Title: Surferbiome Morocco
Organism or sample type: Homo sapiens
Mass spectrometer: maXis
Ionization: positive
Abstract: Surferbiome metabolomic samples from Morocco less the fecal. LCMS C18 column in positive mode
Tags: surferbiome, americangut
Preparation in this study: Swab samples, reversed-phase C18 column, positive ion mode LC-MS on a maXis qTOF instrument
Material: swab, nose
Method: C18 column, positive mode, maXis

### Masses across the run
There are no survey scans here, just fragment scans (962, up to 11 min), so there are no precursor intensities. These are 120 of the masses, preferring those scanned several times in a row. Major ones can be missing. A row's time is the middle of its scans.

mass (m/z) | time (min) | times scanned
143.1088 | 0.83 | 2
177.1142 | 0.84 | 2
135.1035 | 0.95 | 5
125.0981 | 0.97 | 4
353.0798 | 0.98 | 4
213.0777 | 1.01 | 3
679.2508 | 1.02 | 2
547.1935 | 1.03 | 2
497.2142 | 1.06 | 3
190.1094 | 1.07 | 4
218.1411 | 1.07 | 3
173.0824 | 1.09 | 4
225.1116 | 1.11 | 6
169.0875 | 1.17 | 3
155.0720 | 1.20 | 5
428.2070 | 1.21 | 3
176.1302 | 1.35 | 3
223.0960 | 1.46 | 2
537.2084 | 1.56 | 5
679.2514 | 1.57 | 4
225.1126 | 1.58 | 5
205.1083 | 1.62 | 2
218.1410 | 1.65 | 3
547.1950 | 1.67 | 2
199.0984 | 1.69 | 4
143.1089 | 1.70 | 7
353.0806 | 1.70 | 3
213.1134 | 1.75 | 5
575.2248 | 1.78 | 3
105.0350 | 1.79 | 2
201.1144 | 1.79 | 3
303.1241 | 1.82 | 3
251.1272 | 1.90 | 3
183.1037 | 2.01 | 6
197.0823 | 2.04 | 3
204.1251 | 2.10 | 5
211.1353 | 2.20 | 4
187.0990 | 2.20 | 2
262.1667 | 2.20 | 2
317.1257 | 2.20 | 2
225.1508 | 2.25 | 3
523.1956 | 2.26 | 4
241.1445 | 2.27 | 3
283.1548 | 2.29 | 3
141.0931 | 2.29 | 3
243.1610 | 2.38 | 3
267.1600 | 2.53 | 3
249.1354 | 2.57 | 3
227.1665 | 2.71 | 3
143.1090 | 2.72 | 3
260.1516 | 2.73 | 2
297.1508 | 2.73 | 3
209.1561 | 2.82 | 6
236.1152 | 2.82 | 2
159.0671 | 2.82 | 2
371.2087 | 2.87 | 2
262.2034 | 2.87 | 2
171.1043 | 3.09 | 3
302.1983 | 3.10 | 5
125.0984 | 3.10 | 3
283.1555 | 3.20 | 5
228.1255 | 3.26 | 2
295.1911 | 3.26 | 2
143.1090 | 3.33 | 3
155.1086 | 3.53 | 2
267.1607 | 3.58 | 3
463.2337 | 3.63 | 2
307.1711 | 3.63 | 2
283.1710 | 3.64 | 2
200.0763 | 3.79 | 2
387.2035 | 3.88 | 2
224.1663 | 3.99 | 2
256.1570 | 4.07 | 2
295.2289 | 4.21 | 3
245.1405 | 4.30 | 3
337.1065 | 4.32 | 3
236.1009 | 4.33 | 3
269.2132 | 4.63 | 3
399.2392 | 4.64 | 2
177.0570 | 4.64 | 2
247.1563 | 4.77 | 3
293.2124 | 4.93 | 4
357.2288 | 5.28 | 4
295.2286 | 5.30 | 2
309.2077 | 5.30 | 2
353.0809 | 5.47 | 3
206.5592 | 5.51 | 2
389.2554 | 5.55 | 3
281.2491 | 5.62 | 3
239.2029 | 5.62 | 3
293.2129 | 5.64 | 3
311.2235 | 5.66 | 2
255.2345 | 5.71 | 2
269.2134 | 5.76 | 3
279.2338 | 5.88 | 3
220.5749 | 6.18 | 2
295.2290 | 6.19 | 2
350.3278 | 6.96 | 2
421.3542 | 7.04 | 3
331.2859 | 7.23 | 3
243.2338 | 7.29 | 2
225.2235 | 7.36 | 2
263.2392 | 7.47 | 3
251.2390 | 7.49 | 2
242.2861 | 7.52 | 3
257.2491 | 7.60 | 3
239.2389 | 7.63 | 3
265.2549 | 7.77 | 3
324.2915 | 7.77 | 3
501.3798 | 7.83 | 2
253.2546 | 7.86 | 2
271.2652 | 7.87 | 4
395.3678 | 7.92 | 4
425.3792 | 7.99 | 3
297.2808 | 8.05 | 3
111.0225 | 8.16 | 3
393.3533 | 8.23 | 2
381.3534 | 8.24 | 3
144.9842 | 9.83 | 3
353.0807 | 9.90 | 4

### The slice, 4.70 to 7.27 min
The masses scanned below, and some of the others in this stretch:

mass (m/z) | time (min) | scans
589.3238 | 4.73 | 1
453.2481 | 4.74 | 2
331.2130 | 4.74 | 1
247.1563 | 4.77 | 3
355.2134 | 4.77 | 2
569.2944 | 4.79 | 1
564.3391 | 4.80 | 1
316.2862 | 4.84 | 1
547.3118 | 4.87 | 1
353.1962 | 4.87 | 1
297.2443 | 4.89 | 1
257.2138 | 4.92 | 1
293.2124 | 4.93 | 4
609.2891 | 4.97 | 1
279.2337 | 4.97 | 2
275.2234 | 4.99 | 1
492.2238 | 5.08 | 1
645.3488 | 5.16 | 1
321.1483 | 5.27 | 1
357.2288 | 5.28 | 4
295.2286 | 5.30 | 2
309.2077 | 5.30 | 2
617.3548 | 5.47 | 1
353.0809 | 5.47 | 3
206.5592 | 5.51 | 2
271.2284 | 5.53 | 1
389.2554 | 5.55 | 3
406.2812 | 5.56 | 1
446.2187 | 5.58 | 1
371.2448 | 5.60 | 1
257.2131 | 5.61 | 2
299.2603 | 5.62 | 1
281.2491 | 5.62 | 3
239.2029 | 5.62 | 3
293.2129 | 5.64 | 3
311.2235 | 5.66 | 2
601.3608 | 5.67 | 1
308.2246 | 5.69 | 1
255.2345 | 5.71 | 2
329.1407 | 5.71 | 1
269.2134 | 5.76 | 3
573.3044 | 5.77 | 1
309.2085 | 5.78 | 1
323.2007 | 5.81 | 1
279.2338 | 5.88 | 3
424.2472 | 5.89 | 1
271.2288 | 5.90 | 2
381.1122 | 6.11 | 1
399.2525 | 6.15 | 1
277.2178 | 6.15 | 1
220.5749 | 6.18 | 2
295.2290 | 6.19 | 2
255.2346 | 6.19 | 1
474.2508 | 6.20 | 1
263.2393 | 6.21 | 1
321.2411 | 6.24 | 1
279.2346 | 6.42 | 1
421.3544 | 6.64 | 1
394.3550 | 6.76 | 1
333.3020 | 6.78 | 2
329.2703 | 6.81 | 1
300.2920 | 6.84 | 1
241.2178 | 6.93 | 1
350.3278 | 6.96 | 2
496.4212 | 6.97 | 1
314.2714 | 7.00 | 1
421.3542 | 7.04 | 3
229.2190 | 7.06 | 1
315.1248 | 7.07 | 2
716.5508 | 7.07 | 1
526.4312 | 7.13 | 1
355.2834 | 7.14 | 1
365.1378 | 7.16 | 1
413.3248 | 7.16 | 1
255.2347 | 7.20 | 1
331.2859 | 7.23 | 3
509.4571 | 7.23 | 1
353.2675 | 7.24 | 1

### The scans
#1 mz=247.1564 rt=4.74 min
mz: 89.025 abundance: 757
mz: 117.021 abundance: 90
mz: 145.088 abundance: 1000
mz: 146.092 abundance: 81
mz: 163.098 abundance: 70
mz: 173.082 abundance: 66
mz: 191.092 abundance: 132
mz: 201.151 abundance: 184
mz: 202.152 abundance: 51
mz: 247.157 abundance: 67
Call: Ion C12H23O5+, likely [M+H]+ of C12H22O5; structure open. (p = 0.97).
Ranked candidates for C12H22O5 [M+H]+:
dibutyl (s)-malate, CCCCOC(=O)CC(O)C(=O)OCCCC: 0.19
butyl 2-(2-butoxy-2-oxoethoxy)acetate, CCCCOC(=O)COCC(=O)OCCCC: 0.06
something else: 0.75
Assigned peaks:
89.025: C3H5O3+
117.021: C4H5O4+
145.088: C7H13O3+
163.098: C7H15O4+
173.082: C8H13O4+
191.092: C8H15O5+
201.151: C11H21O3+
247.157: C12H23O5+ (precursor)

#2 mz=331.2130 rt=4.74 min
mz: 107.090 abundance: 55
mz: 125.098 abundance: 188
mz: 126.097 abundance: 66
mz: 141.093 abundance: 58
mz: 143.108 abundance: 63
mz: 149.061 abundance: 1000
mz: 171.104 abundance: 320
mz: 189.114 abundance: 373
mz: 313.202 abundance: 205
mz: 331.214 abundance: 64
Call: Best ion formula, uncertain: C17H31O6+. (p = 0.70).
Ranked candidates for C17H30O6 [M+H]+:
O=C(O)CCCCCCCOC(=O)CCCCCCCC(=O)O (in silico): 0.10
something else: 0.90
Assigned peaks:
125.098: C8H13O+
141.093: C8H13O2+
143.108: C8H15O2+
149.061: C9H9O2+
171.104: C9H15O3+
189.114: C9H17O4+
313.202: C17H29O5+
331.214: C17H31O6+ (precursor)

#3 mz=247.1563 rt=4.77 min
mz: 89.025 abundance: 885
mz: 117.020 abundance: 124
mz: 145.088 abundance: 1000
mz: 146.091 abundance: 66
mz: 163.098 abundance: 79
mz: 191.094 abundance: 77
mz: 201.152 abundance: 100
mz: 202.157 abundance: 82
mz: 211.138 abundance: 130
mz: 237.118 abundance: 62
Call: Ion C12H23O5+, likely [M+H]+ of C12H22O5; structure open. (p = 0.94).
Ranked candidates for C12H22O5 [M+H]+:
dibutyl (s)-malate, CCCCOC(=O)CC(O)C(=O)OCCCC: 0.19
butyl 2-(2-butoxy-2-oxoethoxy)acetate, CCCCOC(=O)COCC(=O)OCCCC: 0.06
something else: 0.75
Assigned peaks:
89.025: C3H5O3+
117.020: C4H5O4+
145.088: C7H13O3+
163.098: C7H15O4+
191.094: C8H15O5+
201.152: C11H21O3+

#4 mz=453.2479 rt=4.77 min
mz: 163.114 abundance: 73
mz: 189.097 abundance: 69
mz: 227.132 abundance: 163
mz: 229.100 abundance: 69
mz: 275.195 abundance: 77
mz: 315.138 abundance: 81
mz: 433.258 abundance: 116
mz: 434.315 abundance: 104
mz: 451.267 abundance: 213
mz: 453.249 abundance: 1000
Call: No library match. No confident formula.

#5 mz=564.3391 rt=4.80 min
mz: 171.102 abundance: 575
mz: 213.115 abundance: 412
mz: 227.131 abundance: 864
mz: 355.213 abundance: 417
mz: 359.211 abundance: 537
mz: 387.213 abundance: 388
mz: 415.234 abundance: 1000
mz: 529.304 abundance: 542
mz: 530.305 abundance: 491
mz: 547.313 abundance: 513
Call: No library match. Candidate ion formulas, none certain: C27H50NO11+, score 0.33; C34H46NO6+, score 0.11. Losses from the precursor: NH3 to 547.313, H2O + NH3 to 529.304.

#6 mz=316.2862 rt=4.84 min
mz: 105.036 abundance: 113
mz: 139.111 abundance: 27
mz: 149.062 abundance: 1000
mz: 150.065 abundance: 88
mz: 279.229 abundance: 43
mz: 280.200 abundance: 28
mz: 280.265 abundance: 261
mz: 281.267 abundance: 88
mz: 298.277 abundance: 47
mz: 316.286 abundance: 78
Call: Ion C18H38NO3+, likely [M+H]+ of C18H37NO3; structure open. Much of the strong signal is not assigned to this ion.

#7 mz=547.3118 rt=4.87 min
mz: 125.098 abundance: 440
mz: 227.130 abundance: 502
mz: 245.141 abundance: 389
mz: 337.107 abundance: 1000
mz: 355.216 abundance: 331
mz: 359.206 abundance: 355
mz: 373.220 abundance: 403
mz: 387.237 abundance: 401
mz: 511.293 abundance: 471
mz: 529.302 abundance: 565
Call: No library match. No confident formula. Losses from the precursor: H2O to 529.302, 2 H2O to 511.293.

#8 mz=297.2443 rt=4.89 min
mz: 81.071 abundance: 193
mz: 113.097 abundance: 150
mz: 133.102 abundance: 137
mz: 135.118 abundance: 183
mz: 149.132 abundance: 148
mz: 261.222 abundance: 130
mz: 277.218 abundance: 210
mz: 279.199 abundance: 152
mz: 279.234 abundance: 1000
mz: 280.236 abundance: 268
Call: Ion formula C18H33O3+; adduct and structure open. (p = 0.99).
Assigned peaks:
81.071: C6H9+
113.097: C7H13O+
133.102: C10H13+
135.118: C10H15+
149.132: C11H17+
261.222: C18H29O+
279.234: C18H31O2+

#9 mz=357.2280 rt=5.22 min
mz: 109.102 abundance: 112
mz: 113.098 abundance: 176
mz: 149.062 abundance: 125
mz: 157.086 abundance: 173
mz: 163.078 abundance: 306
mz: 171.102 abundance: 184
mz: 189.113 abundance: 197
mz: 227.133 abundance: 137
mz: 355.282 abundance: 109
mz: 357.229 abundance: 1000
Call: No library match. No confident formula. Fragments with one fitting formula: 113.098 C7H13O+.

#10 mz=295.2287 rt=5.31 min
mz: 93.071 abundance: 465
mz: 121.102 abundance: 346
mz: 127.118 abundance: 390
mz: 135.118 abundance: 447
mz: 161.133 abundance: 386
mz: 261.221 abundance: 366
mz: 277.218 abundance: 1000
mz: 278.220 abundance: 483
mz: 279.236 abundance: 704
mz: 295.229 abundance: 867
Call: Ion formula C18H31O3+; adduct and structure open. (p = 1.00).
Assigned peaks:
93.071: C7H9+
121.102: C9H13+
135.118: C10H15+
161.133: C12H17+
277.218: C18H29O2+
295.229: C18H31O3+ (precursor)

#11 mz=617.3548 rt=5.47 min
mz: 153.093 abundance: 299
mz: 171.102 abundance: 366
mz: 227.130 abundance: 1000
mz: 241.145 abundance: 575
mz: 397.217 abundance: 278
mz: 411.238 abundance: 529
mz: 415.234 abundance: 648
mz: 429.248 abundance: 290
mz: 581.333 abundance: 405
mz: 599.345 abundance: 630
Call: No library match. Candidate ion formulas, none certain: C31H54O10P+, score 0.16. Losses from the precursor: H2O to 599.345, 2 H2O to 581.333.

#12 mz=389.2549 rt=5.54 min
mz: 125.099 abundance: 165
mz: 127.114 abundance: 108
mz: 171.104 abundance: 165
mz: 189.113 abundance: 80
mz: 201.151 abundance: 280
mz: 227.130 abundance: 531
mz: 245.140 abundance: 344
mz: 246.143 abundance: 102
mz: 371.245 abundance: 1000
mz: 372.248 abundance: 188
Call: Best ion formula, uncertain: C20H37O7+.
Assigned peaks:
125.099: C8H13O+
127.114: C8H15O+
171.104: C9H15O3+
189.113: C9H17O4+
201.151: C11H21O3+
227.130: C12H19O4+
245.140: C12H21O5+
371.245: C20H35O6+

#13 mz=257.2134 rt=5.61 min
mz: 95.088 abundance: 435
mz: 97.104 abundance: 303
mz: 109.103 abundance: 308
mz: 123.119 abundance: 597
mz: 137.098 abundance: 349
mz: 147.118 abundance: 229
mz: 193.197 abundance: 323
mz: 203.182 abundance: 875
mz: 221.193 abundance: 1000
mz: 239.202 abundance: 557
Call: Ion formula C15H29O3+; adduct and structure open. (p = 0.97).
Assigned peaks:
109.103: C8H13+
123.119: C9H15+
137.098: C9H13O+
193.197: C14H25+
203.182: C15H23+
221.193: C15H25O+
239.202: C15H27O2+

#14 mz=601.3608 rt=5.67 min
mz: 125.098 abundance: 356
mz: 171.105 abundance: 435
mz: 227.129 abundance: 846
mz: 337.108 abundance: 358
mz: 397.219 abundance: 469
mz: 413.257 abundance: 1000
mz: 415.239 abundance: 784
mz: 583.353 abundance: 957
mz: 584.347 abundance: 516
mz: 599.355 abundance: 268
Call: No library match. No confident formula. Losses from the precursor: H2O to 583.353.

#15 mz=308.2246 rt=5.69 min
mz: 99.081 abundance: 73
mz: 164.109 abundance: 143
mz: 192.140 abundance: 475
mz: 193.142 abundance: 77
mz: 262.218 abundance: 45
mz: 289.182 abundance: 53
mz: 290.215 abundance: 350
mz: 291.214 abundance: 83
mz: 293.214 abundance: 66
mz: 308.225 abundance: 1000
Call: Ion C18H30NO3+, likely [M+H]+ of C18H29NO3; structure open. (p = 0.77).
Assigned peaks:
99.081: C6H11O+
164.109: C10H14NO+
192.140: C12H18NO+
262.218: C17H28NO+
290.215: C18H28NO2+
308.225: C18H30NO3+ (precursor)

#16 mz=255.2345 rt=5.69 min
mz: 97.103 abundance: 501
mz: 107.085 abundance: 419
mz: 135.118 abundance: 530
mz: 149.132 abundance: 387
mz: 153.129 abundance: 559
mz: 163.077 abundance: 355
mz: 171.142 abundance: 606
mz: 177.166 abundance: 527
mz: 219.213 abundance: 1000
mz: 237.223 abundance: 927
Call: Ion formula C16H31O2+; adduct and structure open. (p = 1.00).
Assigned peaks:
97.103: C7H13+
107.085: C8H11+
135.118: C10H15+
153.129: C10H17O+
177.166: C13H21+
219.213: C16H27+
237.223: C16H29O+

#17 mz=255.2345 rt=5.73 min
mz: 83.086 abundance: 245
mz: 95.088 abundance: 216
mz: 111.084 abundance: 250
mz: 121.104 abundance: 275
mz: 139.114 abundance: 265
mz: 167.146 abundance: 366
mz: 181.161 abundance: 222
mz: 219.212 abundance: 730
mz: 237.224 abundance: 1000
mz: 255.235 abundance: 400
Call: Ion formula C16H31O2+; adduct and structure open. (p = 1.00).
Assigned peaks:
83.086: C6H11+
95.088: C7H11+
121.104: C9H13+
139.114: C9H15O+
167.146: C11H19O+
181.161: C12H21O+
219.212: C16H27+
237.224: C16H29O+
255.235: C16H31O2+ (precursor)

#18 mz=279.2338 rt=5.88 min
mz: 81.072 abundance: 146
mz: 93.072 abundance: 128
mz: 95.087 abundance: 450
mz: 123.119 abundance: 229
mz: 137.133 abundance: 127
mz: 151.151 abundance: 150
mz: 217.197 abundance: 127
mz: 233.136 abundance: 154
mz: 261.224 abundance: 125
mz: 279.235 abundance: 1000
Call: Ion formula C18H31O2+; adduct and structure open. (p = 0.99).
Assigned peaks:
93.072: C7H9+
95.087: C7H11+
123.119: C9H15+
137.133: C10H17+
151.151: C11H19+
217.197: C16H25+
261.224: C18H29O+
279.235: C18H31O2+ (precursor)

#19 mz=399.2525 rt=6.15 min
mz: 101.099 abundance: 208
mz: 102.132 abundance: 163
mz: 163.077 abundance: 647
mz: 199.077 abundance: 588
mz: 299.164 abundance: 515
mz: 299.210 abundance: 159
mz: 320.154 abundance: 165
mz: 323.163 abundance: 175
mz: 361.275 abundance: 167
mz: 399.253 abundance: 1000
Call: [M+H]+ of C18H39O7P; best candidate, uncertain: Tri(butoxyethyl)phosphate, CCCCOCCOP(=O)(OCCOCCCC)OCCOCCCC.

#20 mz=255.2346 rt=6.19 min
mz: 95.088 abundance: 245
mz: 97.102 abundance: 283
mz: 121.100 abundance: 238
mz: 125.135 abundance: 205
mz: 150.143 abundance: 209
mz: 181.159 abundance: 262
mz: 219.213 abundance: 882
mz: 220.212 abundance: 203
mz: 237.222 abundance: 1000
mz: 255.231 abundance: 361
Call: Ion formula C16H31O2+; adduct and structure open. (p = 0.99).
Ranked candidates for C16H30O2 [M+H]+:
5-Dodecyldihydro-2(3H)-furanone, CCCCCCCCCCCCC1CCC(=O)O1: 0.10
5-hexadecanolide, CCCCCCCCCCCC1CCCC(=O)O1: 0.10
something else: 0.80
Assigned peaks:
95.088: C7H11+
97.102: C7H13+
125.135: C9H17+
181.159: C12H21O+
219.213: C16H27+
237.222: C16H29O+

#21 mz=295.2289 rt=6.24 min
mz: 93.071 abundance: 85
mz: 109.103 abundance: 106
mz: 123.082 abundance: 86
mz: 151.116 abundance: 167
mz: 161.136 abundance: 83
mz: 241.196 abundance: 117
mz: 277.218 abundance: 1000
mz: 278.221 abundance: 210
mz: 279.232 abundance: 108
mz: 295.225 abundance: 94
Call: Ion C18H31O3+, likely [M+H]+ of C18H30O3; structure open. (p = 0.83).
Assigned peaks:
93.071: C7H9+
109.103: C8H13+
123.082: C8H11O+
241.196: C18H25+
277.218: C18H29O2+

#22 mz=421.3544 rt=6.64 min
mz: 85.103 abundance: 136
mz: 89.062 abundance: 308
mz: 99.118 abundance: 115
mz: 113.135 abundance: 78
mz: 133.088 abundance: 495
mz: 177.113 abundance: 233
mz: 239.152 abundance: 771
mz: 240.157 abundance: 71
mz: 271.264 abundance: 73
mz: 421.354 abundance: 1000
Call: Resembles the [M+H]+ spectrum of Laureth-5 (CCCCCCCCCCCCOCCOCCOCCOCCOCCO, m/z 407.3367); the precursor differs by +CH2. That gives C23H48O6 ([M+H]+). Probably one more CH2 (methylated form or homolog); the site is not known. The link is tentative.
Assigned peaks:
85.103: C6H13+
99.118: C7H15+
113.135: C8H17+
239.152: C10H23O6+
421.354: C23H49O6+ (precursor)

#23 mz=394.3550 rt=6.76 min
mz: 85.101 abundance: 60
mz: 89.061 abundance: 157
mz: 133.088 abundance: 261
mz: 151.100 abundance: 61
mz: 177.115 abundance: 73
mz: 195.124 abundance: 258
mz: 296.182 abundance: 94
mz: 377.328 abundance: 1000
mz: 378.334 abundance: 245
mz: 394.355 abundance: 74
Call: Ion C21H48NO5+, likely [M+NH4]+ of C21H44O5; structure open. (p = 0.95). Likely class: Organooxygen compounds.
Ranked candidates for C21H44O5 [M+NH4]+:
2-[2-[2-(2-tridecoxyethoxy)ethoxy]ethoxy]ethanol, CCCCCCCCCCCCCOCCOCCOCCOCCO: 0.24
2-[2-[2-[2-(11-methyldodecoxy)ethoxy]ethoxy]ethoxy]ethanol, CC(C)CCCCCCCCCCOCCOCCOCCOCCO: 0.10
CCCCCCCCCC(C)CCOCCOCCOCCOCCO (in silico): 0.03
something else: 0.63
Assigned peaks:
85.101: C6H13+
195.124: C8H19O5+
377.328: C21H45O5+
394.355: C21H48NO5+ (precursor)

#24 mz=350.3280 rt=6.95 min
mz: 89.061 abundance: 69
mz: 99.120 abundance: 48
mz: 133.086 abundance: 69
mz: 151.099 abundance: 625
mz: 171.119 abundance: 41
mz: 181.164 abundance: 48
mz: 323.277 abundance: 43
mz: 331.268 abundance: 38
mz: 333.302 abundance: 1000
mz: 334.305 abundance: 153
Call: Ion C19H44NO4+, likely [M+NH4]+ of C19H40O4; structure open. (p = 0.93). Likely class: Organooxygen compounds.
Ranked candidates for C19H40O4 [M+NH4]+:
2-[2-(2-tridecoxyethoxy)ethoxy]ethanol, CCCCCCCCCCCCCOCCOCCOCCO: 0.50
2-[2-[2-(11-methyldodecoxy)ethoxy]ethoxy]ethanol, CC(C)CCCCCCCCCCOCCOCCOCCO: 0.08
something else: 0.42
Assigned peaks:
151.099: C6H15O4+
333.302: C19H41O4+

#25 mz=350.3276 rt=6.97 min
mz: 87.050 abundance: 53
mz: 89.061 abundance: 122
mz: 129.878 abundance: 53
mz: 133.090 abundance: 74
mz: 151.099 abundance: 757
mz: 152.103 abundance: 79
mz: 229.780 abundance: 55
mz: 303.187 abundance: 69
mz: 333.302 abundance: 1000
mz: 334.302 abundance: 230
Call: Tentatively 2-[2-(2-tridecoxyethoxy)ethoxy]ethanol, CCCCCCCCCCCCCOCCOCCOCCO or a related isomer (C19H40O4, [M+NH4]+). This scan alone may not settle the call. (p = 0.62).
Assigned peaks:
151.099: C6H15O4+
333.302: C19H41O4+

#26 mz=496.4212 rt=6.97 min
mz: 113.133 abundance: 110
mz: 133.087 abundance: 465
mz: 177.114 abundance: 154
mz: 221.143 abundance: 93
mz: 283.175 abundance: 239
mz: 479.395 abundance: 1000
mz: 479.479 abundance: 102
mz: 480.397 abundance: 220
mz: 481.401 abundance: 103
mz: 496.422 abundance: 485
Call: Best ion formula, uncertain: C26H58NO7+. (p = 0.57).
Ranked candidates for C26H54O7 [M+NH4]+:
3,6,9,12,15,18-Hexaoxadotriacontan-1-ol, CCCCCCCCCCCCCCOCCOCCOCCOCCOCCOCCO: 0.38
something else: 0.62
Assigned peaks:
113.133: C8H17+
283.175: C12H27O7+
479.395: C26H55O7+
496.422: C26H58NO7+ (precursor)

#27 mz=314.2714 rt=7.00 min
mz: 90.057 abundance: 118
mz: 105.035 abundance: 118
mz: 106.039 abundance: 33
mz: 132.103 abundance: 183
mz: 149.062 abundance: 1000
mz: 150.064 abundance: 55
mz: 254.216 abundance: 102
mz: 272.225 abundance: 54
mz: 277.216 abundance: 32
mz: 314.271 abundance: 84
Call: Best ion formula, uncertain: C18H36NO3+. Much of the strong signal is not assigned to this ion.

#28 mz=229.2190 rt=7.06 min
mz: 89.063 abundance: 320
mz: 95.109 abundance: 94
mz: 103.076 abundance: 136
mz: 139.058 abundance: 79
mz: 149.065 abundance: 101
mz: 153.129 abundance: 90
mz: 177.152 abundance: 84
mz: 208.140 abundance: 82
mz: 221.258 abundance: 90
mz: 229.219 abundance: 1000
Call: Ion formula C14H29O2+; adduct and structure open. This scan alone may not settle the call.

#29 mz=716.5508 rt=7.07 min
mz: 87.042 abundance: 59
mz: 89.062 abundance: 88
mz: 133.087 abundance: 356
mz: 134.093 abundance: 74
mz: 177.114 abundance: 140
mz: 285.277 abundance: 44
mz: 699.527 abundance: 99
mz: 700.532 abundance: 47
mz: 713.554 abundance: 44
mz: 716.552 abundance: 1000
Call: Best ion formula, uncertain: C36H78NO12+. The call may need more than this one scan. (p = 0.52).
Ranked candidates for C36H74O12 [M+NH4]+:
CCCCCCCCCCCCCCOCCOCCOCCOCCOCCOCCOCCOCCOCCOCCOCCO: 0.21
something else: 0.79
Assigned peaks:
89.062: C4H9O2+
133.087: C6H13O3+
177.114: C8H17O4+
699.527: C36H75O12+
716.552: C36H78NO12+ (precursor)

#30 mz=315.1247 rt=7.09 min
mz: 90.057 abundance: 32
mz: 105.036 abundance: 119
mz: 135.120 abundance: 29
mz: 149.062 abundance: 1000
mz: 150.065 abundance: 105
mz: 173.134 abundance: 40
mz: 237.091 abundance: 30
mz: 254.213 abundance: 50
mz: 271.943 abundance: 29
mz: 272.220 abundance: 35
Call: Ion C18H19O5+, likely [M+H]+ of C18H18O5; structure open. This scan alone may not settle the call. (p = 0.78).
Ranked candidates for C18H18O5 [M+H]+:
Diethylene glycol dibenzoate, O=C(OCCOCCOC(=O)c1ccccc1)c1ccccc1: 0.23
something else: 0.77
Assigned peaks:
149.062: C9H9O2+

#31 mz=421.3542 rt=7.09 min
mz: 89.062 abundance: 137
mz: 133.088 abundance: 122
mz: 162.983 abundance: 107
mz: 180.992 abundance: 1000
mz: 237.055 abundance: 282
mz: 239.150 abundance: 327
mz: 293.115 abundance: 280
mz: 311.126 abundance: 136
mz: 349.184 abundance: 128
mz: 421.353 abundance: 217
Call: Ion formula C23H49O6+; adduct and structure open. This scan alone may not settle the call. Much of the strong signal is not assigned to this ion.

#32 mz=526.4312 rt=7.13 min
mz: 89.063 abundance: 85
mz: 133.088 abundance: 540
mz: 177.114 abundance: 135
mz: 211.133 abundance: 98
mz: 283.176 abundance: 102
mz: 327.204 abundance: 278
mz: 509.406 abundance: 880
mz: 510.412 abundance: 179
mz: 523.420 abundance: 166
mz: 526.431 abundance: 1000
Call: Best ion formula, uncertain: C34H56NO3+. (p = 0.52).
Assigned peaks:
211.133: C12H19O3+
509.406: C34H53O3+
526.431: C34H56NO3+ (precursor)

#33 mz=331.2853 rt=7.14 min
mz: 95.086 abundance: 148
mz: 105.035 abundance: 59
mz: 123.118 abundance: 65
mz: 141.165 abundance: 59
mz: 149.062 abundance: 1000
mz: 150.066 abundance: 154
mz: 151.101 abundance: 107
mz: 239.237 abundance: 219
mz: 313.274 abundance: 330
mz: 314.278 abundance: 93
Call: Ion formula C19H39O4+; adduct and structure open. Much of the strong signal is not assigned to this ion.

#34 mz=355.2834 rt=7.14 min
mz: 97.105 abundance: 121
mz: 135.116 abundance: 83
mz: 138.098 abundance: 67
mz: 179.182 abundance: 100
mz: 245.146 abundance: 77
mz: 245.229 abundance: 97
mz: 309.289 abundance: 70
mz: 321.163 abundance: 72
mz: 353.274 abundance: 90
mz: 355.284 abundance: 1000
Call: Best ion formula, uncertain: C21H39O4+. This scan alone may not settle the call.

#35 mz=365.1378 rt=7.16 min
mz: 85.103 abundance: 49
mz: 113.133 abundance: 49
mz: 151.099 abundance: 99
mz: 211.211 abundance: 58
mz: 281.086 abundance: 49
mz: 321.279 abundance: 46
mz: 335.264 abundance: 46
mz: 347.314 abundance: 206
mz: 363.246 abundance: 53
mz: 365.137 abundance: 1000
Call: Best ion formula, uncertain: C20H22NaO5+. This ion alone may not settle the call.

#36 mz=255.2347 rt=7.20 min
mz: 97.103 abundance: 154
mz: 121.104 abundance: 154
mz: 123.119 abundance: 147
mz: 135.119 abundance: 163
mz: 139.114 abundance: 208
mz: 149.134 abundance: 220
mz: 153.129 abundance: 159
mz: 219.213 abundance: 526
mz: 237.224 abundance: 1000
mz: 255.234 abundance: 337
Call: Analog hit: FA 18:1 | [M+H]+ | delta -28.0313 | -C2H4. So [M+H]+ of C16H30O2. Reads as C2H4 fewer (chain two carbons shorter). The link is tentative.
Assigned peaks:
97.103: C7H13+
121.104: C9H13+
123.119: C9H15+
135.119: C10H15+
139.114: C9H15O+
153.129: C10H17O+
219.213: C16H27+
237.224: C16H29O+
255.234: C16H31O2+ (precursor)

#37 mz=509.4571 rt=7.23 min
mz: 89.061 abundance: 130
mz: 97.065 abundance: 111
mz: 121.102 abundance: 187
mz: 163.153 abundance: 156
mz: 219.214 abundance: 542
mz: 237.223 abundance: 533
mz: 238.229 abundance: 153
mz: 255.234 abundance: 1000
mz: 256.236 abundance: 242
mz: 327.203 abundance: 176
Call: Best ion formula, uncertain: C32H61O4+. (p = 0.54).
Assigned peaks:
97.065: C6H9O+
121.102: C9H13+
219.214: C16H27+
237.223: C16H29O+
255.234: C16H31O2+

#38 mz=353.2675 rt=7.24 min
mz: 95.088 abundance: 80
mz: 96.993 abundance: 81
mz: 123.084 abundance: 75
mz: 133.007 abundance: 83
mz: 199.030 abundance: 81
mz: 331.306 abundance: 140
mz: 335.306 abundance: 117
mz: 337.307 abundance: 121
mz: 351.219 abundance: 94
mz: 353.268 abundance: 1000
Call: Ion formula C19H38NaO4+; adduct and structure open. This ion alone may not settle the call.

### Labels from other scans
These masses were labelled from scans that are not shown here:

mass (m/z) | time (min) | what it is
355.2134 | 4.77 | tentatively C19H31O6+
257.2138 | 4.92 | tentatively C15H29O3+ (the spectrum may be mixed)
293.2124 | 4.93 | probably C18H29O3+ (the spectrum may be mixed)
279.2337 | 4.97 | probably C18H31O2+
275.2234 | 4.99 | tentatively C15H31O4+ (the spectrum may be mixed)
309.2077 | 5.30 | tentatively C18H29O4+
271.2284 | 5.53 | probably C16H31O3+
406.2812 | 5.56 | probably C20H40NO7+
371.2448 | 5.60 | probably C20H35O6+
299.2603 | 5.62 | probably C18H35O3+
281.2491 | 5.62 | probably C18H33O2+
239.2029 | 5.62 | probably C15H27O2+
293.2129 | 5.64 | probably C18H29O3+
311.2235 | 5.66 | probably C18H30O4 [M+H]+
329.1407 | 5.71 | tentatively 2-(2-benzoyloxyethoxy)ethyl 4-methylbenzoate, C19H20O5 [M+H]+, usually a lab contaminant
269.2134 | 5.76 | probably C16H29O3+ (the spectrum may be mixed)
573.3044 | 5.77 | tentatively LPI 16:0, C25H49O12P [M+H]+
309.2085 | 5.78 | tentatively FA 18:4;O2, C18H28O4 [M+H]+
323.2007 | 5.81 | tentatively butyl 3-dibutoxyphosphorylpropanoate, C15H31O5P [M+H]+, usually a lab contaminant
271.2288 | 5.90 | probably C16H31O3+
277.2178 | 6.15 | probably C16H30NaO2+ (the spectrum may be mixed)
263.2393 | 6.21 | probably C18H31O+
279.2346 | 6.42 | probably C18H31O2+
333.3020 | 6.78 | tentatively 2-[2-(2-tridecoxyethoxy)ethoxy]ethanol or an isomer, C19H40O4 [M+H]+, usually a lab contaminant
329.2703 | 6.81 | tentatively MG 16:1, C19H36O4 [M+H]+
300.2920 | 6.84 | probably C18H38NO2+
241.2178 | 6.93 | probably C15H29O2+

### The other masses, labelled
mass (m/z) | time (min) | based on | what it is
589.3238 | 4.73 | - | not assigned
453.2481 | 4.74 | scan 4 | not assigned
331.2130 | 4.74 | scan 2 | tentatively C17H31O6+
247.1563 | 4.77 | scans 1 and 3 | probably C12H22O5 [M+H]+
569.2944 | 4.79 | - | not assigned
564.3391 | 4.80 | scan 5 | not assigned
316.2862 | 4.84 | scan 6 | probably C18H37NO3 [M+H]+ (the spectrum may be mixed)
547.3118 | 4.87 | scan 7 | not assigned
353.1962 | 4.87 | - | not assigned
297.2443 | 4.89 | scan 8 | C18H33O3+
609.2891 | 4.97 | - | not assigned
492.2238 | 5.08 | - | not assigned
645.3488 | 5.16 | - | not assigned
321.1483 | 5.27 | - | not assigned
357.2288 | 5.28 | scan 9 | not assigned
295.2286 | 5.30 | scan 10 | C18H31O3+
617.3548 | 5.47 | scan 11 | not assigned
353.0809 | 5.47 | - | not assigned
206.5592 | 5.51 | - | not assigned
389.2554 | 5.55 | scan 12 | tentatively C20H37O7+
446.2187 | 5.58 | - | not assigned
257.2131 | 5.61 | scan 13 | C15H29O3+
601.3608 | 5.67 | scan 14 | not assigned
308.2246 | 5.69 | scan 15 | probably C18H29NO3 [M+H]+
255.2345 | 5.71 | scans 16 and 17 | C16H31O2+
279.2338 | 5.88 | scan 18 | C18H31O2+
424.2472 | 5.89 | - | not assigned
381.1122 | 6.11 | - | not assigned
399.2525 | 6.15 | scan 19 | tentatively Tri(butoxyethyl)phosphate, C18H39O7P [M+H]+, usually a lab contaminant
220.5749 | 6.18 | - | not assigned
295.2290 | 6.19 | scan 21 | probably C18H30O3 [M+H]+
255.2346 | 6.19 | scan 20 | C16H31O2+
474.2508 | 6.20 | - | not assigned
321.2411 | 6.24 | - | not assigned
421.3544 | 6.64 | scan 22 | probably C23H48O6 [M+H]+
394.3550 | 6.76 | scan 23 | probably C21H44O5 [M+NH4]+
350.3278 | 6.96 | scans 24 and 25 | tentatively 2-[2-(2-tridecoxyethoxy)ethoxy]ethanol or an isomer, C19H40O4 [M+NH4]+, usually a lab contaminant
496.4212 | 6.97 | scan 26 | tentatively C26H58NO7+
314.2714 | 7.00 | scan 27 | tentatively C18H36NO3+ (the spectrum may be mixed)
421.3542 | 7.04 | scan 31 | probably C23H49O6+ (the spectrum may be mixed)
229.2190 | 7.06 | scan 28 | probably C14H29O2+
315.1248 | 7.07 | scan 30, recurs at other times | probably C18H18O5 [M+H]+ (perhaps background, or a peak's tail)
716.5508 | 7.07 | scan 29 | tentatively C36H78NO12+
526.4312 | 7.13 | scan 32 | tentatively C34H56NO3+
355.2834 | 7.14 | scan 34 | tentatively C21H39O4+
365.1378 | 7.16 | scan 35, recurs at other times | tentatively C20H22NaO5+ (perhaps background, or a peak's tail)
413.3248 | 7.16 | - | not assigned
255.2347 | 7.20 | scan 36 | probably C16H30O2 [M+H]+
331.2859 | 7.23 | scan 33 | probably C19H39O4+ (the spectrum may be mixed)
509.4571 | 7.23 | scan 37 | tentatively C32H61O4+
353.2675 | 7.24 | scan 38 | probably C19H38NaO4+